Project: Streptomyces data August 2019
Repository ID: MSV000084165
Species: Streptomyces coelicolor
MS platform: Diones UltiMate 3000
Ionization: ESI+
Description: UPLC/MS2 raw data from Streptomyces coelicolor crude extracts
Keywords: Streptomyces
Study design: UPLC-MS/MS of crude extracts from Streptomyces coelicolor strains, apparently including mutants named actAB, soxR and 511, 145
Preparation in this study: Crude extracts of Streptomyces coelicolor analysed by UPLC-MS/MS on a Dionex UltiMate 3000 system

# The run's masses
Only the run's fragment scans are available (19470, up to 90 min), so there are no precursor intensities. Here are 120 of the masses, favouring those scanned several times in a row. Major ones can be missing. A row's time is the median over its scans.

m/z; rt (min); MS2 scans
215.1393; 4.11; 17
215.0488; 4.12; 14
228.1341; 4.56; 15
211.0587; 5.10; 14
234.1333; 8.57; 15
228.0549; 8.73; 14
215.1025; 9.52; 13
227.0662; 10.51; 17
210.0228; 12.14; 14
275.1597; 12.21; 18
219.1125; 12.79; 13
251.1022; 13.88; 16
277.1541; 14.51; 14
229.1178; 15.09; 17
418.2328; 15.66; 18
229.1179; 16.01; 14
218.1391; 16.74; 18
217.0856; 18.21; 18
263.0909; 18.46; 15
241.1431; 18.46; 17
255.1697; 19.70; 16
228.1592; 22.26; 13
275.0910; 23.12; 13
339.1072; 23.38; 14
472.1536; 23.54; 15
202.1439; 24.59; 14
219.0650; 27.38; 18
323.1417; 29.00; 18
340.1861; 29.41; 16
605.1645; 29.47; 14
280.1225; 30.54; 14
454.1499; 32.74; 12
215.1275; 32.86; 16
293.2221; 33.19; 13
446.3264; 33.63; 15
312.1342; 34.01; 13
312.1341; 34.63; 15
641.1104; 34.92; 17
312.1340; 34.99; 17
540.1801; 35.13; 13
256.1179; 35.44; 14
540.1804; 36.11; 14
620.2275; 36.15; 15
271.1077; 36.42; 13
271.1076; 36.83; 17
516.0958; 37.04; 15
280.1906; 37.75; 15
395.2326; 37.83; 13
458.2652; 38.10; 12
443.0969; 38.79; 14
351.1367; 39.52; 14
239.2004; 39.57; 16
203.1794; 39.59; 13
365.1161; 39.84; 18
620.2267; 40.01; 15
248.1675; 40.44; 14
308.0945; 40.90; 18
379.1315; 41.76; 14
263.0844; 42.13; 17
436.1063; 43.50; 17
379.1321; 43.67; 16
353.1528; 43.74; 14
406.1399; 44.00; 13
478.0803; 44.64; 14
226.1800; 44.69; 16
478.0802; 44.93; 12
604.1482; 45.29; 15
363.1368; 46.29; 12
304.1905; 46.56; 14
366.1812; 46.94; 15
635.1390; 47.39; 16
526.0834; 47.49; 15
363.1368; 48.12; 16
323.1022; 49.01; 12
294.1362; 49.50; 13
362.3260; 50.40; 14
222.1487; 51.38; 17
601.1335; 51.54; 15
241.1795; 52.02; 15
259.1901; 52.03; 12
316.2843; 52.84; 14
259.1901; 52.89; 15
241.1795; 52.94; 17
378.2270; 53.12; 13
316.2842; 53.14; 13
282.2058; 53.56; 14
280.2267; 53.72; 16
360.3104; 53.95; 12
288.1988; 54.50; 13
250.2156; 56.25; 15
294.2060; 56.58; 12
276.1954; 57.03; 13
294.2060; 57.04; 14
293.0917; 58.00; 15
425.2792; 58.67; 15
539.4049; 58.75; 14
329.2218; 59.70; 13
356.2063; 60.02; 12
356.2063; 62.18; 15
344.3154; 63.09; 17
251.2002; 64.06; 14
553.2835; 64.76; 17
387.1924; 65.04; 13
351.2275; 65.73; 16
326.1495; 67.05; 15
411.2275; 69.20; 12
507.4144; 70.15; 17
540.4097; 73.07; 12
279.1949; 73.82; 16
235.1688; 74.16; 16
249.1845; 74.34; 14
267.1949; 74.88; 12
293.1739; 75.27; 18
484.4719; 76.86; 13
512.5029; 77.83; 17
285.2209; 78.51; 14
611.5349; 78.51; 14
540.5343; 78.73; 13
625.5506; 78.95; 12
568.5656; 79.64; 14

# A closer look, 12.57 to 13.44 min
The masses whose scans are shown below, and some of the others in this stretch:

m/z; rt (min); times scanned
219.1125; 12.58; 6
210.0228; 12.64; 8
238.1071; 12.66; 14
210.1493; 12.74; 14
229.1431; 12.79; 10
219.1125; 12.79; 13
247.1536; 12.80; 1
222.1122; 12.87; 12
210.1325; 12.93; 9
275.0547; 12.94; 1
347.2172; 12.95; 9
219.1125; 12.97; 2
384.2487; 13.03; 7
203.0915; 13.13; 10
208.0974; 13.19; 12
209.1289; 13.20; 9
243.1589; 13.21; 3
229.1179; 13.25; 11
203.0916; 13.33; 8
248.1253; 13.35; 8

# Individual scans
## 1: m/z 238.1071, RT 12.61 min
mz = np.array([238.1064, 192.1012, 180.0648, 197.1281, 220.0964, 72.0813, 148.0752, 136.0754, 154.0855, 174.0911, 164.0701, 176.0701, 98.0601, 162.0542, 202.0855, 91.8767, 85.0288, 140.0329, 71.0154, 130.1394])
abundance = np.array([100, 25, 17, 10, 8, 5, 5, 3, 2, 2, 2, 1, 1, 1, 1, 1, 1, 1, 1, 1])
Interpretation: C12H16NO4+; most likely C12H15NO4 as [M+H]+. No structure assigned.
Peak formulas, by exact mass:
238.1064: precursor
220.0964: C12H14NO3+ (loss of H2O)
192.1012: C11H14NO2+ (loss of CH2O2)
180.0648: C9H10NO3+ (loss of C3H6O)
176.0701: C10H10NO2+ (loss of C2H6O2)
174.0911: C11H12NO+ (loss of CH2O2 + H2O)
164.0701: C9H10NO2+ (loss of C3H6O2)
154.0855: C8H12NO2+ (loss of C4H4O2)
148.0752: C9H10NO+ (loss of C3H6O3)
136.0754: C8H10NO+ (loss of C4H6O3)
98.0601: C5H8NO+ (loss of C7H8O3)
72.0813: C4H10N+ (loss of C8H6O4)

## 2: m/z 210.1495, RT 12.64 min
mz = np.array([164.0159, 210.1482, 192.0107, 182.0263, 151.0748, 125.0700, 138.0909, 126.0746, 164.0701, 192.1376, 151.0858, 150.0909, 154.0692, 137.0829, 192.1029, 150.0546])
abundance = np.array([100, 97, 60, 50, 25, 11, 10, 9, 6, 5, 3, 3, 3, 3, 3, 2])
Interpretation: Ion formula probably C12H20NO2+. This scan alone may not settle the call. Much of the strong signal is not assigned to this ion.

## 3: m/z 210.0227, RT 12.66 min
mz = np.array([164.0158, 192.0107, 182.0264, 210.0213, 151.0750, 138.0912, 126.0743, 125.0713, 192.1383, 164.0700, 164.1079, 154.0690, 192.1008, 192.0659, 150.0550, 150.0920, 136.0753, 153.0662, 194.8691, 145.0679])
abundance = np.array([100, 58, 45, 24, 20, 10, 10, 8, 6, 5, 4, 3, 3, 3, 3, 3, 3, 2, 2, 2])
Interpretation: C9H8NO3S+; most likely C9H7NO3S as [M+H]+. No structure assigned.
Peak formulas, by exact mass:
210.0213: precursor
192.0107: C9H6NO2S+ (loss of H2O)
182.0264: C8H8NO2S+ (loss of CO)
164.0158: C8H6NOS+ (loss of CH2O2)

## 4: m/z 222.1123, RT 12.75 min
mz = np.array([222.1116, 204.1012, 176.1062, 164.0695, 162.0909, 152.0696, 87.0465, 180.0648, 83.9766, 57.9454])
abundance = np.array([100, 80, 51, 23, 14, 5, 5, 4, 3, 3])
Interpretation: C12H16NO3+; most likely C12H15NO3 as [M+H]+. No structure assigned.
Peak formulas, by exact mass:
222.1116: precursor
204.1012: C12H14NO2+ (loss of H2O)
180.0648: C9H10NO3+ (loss of C3H6)
176.1062: C11H14NO+ (loss of CH2O2)
164.0695: C9H10NO2+ (loss of C3H6O)
162.0909: C10H12NO+ (loss of C2H4O2)
152.0696: C8H10NO2+ (loss of C4H6O)

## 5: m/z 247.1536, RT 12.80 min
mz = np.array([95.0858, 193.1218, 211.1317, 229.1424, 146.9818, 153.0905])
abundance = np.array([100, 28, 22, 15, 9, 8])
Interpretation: C12H23O5+; most likely C12H22O5 as [M+H]+. No structure assigned.
Peak formulas, by exact mass:
229.1424: C12H21O4+ (loss of H2O)
211.1317: C12H19O3+ (loss of 2 H2O)
193.1218: C12H17O2+ (loss of 3 H2O)
153.0905: C9H13O2+
95.0858: C7H11+ (loss of C5H12O5)

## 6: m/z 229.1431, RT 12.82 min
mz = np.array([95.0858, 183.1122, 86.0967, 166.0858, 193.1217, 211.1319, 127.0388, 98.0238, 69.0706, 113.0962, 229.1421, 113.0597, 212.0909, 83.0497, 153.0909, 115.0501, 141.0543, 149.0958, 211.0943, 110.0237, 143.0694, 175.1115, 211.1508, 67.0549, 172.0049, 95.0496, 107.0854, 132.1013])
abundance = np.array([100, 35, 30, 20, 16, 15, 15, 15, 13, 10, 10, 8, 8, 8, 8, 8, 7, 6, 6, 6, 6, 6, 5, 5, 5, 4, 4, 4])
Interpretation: Mass differences fit H2O to 211.1319, 2 H2O to 193.1217. By mass alone: 113.0962 C7H13O+, 113.0597 C6H9O2+, 95.0858 C7H11+, 86.0967 C5H12N+, 83.0497 C5H7O+, 69.0706 C5H9+, 67.0549 C5H7+.

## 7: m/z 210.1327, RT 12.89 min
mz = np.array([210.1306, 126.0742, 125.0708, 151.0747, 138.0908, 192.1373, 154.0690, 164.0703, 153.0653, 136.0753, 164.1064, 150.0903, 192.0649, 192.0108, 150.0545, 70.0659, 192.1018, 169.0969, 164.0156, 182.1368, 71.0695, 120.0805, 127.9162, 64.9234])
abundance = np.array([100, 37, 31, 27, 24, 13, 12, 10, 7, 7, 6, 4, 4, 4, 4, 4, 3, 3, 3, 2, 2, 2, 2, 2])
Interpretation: Ion formula probably C11H17N2O2+. What was isolated is the M+1 isotope of that ion.

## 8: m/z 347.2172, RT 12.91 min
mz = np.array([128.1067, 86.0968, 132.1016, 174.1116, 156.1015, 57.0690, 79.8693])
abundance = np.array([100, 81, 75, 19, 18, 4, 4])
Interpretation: Ion formula C16H31N2O6+; adduct and structure open. Likely class: Carboxylic acids and derivatives.
Peak formulas, by exact mass:
174.1116: C8H16NO3+ (loss of C8H15NO3)
156.1015: C8H14NO2+ (loss of C8H17NO4)
132.1016: C6H14NO2+
128.1067: C7H14NO+
86.0968: C5H12N+
57.0690: C4H9+

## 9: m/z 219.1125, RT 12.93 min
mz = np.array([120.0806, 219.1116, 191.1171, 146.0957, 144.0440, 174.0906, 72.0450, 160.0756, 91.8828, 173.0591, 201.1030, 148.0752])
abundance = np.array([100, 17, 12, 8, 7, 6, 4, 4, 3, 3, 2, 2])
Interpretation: Ion formula C12H15N2O2+; adduct and structure open.
Chance of each structure for C12H14N2O2 [M+H]+:
Cyclo(L-Phe-Ala), CC1NC(=O)C(Cc2ccccc2)NC1=O: 0.46
none of these: 0.54
Peak formulas, by exact mass:
219.1116: precursor
191.1171: C11H15N2O+ (loss of CO)
174.0906: C11H12NO+ (loss of CH3NO)
146.0957: C10H12N+ (loss of C2H3NO2)
144.0440: C9H6NO+ (loss of C3H9NO)
120.0806: C8H10N+ (loss of C4H5NO2)
72.0450: C3H6NO+ (loss of C9H9NO)

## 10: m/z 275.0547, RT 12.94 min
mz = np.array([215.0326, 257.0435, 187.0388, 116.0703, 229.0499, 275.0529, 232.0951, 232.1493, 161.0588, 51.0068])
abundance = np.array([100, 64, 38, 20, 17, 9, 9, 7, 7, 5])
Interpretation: C14H11O6+; most likely C14H10O6 as [M+H]+. No structure assigned.
Chance of each structure for C14H10O6 [M+H]+:
Juglomycin b, O=C1CC(O)C(C2=CC(=O)c3c(O)cccc3C2=O)O1: 0.14
C=C1OC(=O)c2c(cc3cc(O)cc(O)c3c2O)C1O: 0.03
none of these: 0.83
Peak formulas, by exact mass:
275.0529: precursor
257.0435: C14H9O5+ (loss of H2O)
229.0499: C13H9O4+ (loss of CH2O2)
215.0326: C12H7O4+ (loss of C2H4O2)
187.0388: C11H7O3+ (loss of C3H4O3)
161.0588: C10H9O2+ (loss of C4H2O4)

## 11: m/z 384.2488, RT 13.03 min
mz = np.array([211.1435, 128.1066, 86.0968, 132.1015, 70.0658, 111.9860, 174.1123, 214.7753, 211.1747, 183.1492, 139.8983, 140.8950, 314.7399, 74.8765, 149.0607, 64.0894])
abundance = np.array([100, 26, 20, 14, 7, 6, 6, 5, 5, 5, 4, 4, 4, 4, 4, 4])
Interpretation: Ranked ion formulas (unconfirmed): C19H34N3O5+, score 0.46. By mass alone: 86.0968 C5H12N+, 70.0658 C4H8N+.

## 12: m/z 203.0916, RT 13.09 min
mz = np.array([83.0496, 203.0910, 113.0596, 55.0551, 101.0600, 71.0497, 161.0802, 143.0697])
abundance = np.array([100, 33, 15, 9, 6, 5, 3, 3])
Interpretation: C9H15O5+; most likely C9H14O5 as [M+H]+. No structure assigned.
Chance of each structure:
CC(=O)OCC12COC(C)(OC1)OC2 as [M+H]+: 0.11
[3-(acetyloxymethyl)oxetan-3-yl]methyl acetate, CC(=O)OCC1(COC(C)=O)COC1 as [M+H]+: 0.11
CC(=O)OCC(CO)(CO)COC(C)=O as [M+H-H2O]+: 0.10
none of these: 0.68
Peak formulas, by exact mass:
203.0910: precursor
113.0596: C6H9O2+ (loss of C3H6O3)
101.0600: C5H9O2+ (loss of C4H6O3)
83.0496: C5H7O+ (loss of C4H8O4)
71.0497: C4H7O+ (loss of C5H8O4)
55.0551: C4H7+ (loss of C5H8O5)

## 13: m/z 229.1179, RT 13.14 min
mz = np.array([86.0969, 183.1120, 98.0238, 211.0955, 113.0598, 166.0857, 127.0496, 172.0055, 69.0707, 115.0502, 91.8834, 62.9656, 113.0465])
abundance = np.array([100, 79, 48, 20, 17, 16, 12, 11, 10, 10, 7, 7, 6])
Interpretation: C10H17N2O4+; most likely C10H16N2O4 as [M+H]+. No structure assigned. Likely class: Carboxylic acids and derivatives.
Chance of each structure for C10H16N2O4 [M+H]+:
CC(C)CC(NC(=O)C=CC(N)=O)C(=O)O (in silico): 0.16
CCC(C)C(NC(=O)C=CC(N)=O)C(=O)O (in silico): 0.05
none of these: 0.79
Peak formulas, by exact mass:
183.1120: C9H15N2O2+ (loss of CH2O2)
166.0857: C9H12NO2+ (loss of CH5NO2)
127.0496: C5H7N2O2+ (loss of C5H10O2)
115.0502: C4H7N2O2+ (loss of C6H10O2)
113.0598: C6H9O2+ (loss of C4H8N2O2)
98.0238: C4H4NO2+ (loss of C6H13NO2)
86.0969: C5H12N+ (loss of C5H5NO4)
69.0707: C5H9+ (loss of C5H8N2O4)

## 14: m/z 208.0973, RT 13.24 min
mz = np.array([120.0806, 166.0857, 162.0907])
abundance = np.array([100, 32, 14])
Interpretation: C11H13NO3, seen as [M+H]+. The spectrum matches N-acetylphenylalanine, CC(=O)NC(Cc1ccccc1)C(=O)O (MSI level 2). A positional isomer or stereoisomer could give the same spectrum.
Peak formulas, by exact mass:
166.0857: C9H12NO2+ (loss of C2H2O)
162.0907: C10H12NO+ (loss of CH2O2)
120.0806: C8H10N+ phenylalanine immonium

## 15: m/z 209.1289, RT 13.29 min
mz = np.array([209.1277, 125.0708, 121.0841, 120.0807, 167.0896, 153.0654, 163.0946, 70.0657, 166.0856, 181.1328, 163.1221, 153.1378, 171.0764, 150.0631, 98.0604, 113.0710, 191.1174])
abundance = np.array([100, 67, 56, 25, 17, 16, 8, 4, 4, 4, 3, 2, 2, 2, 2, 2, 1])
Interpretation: Ion formula probably C11H17N2O2+.
Peak formulas, by exact mass:
209.1277: precursor
181.1328: C10H17N2O+ (loss of CO)
166.0856: C9H12NO2+ (loss of C2H5N)
163.1221: C10H15N2+ (loss of CH2O2)
153.0654: C7H9N2O2+ (loss of C4H8)
125.0708: C6H9N2O+ (loss of C5H8O)
120.0807: C8H10N+ (loss of C3H7NO2)
70.0657: C4H8N+ (loss of C7H9NO2)

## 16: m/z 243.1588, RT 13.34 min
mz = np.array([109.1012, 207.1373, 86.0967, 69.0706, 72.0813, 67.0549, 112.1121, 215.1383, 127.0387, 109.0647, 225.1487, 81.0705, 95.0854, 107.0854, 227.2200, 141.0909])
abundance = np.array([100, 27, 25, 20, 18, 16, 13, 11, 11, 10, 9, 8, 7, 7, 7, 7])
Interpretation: Mass differences fit 2 H2O to 207.1373. By mass alone: 141.0909 C8H13O2+, 112.1121 C7H14N+, 109.1012 C8H13+, 107.0854 C8H11+, 95.0854 C7H11+, 86.0967 C5H12N+, 81.0705 C6H9+, 72.0813 C4H10N+, 69.0706 C5H9+, 67.0549 C5H7+.

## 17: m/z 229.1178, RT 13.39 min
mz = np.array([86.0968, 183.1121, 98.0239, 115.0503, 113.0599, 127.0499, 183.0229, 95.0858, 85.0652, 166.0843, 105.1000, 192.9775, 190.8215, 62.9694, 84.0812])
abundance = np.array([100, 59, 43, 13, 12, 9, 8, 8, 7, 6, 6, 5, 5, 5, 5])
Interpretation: C10H17N2O4+; most likely C10H16N2O4 as [M+H]+. No structure assigned.
Chance of each structure for C10H16N2O4 [M+H]+:
CC(C)CC(NC(=O)C=CC(N)=O)C(=O)O (in silico): 0.16
CCC(C)C(NC(=O)C=CC(N)=O)C(=O)O (in silico): 0.05
none of these: 0.79
Peak formulas, by exact mass:
183.1121: C9H15N2O2+ (loss of CH2O2)
127.0499: C5H7N2O2+ (loss of C5H10O2)
115.0503: C4H7N2O2+ (loss of C6H10O2)
113.0599: C6H9O2+ (loss of C4H8N2O2)
98.0239: C4H4NO2+ (loss of C6H13NO2)
95.0858: C7H11+ (loss of C3H6N2O4)
86.0968: C5H12N+ (loss of C5H5NO4)
85.0652: C5H9O+ (loss of C5H8N2O3)
84.0812: C5H10N+ (loss of C5H7NO4)

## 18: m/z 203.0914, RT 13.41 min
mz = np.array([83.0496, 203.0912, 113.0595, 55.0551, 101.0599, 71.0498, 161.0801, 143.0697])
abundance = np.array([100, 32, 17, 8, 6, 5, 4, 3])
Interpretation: C9H15O5+; most likely C9H14O5 as [M+H]+. No structure assigned.
Chance of each structure:
CC(=O)OCC12COC(C)(OC1)OC2 as [M+H]+: 0.11
[3-(acetyloxymethyl)oxetan-3-yl]methyl acetate, CC(=O)OCC1(COC(C)=O)COC1 as [M+H]+: 0.11
CC(=O)OCC(CO)(CO)COC(C)=O as [M+H-H2O]+: 0.10
none of these: 0.68
Peak formulas, by exact mass:
203.0912: precursor
113.0595: C6H9O2+ (loss of C3H6O3)
101.0599: C5H9O2+ (loss of C4H6O3)
83.0496: C5H7O+ (loss of C4H8O4)
71.0498: C4H7O+ (loss of C5H8O4)
55.0551: C4H7+ (loss of C5H8O5)

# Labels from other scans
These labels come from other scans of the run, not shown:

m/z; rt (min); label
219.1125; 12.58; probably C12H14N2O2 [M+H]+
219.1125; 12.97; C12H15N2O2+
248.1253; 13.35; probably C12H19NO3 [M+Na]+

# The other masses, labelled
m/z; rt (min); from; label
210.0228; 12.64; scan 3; probably C9H7NO3S [M+H]+
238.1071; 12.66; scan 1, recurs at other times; probably C12H15NO4 [M+H]+ (perhaps background, or a peak's tail)
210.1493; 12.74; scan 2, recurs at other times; tentatively C12H20NO2+ (the spectrum may be mixed) (perhaps background, or a peak's tail)
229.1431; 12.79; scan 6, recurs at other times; unlabelled (perhaps background, or a peak's tail)
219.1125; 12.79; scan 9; C12H15N2O2+
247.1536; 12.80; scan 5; probably C12H22O5 [M+H]+
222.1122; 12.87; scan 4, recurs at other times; probably C12H15NO3 [M+H]+ (perhaps background, or a peak's tail)
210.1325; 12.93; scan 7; perhaps an isotope peak of C11H17N2O2+
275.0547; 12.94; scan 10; probably C14H10O6 [M+H]+
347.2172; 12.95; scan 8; C16H31N2O6+
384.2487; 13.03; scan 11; unlabelled
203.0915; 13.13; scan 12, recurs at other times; probably C9H14O5 [M+H]+ (perhaps background, or a peak's tail)
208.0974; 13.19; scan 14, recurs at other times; putatively N-acetylphenylalanine, C11H13NO3 [M+H]+ (perhaps background, or a peak's tail)
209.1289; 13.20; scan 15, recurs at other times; tentatively C11H17N2O2+ (perhaps background, or a peak's tail)
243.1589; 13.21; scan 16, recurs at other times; unlabelled (perhaps background, or a peak's tail)
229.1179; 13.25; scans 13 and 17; probably C10H16N2O4 [M+H]+
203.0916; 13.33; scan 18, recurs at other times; probably C9H14O5 [M+H]+ (perhaps background, or a peak's tail)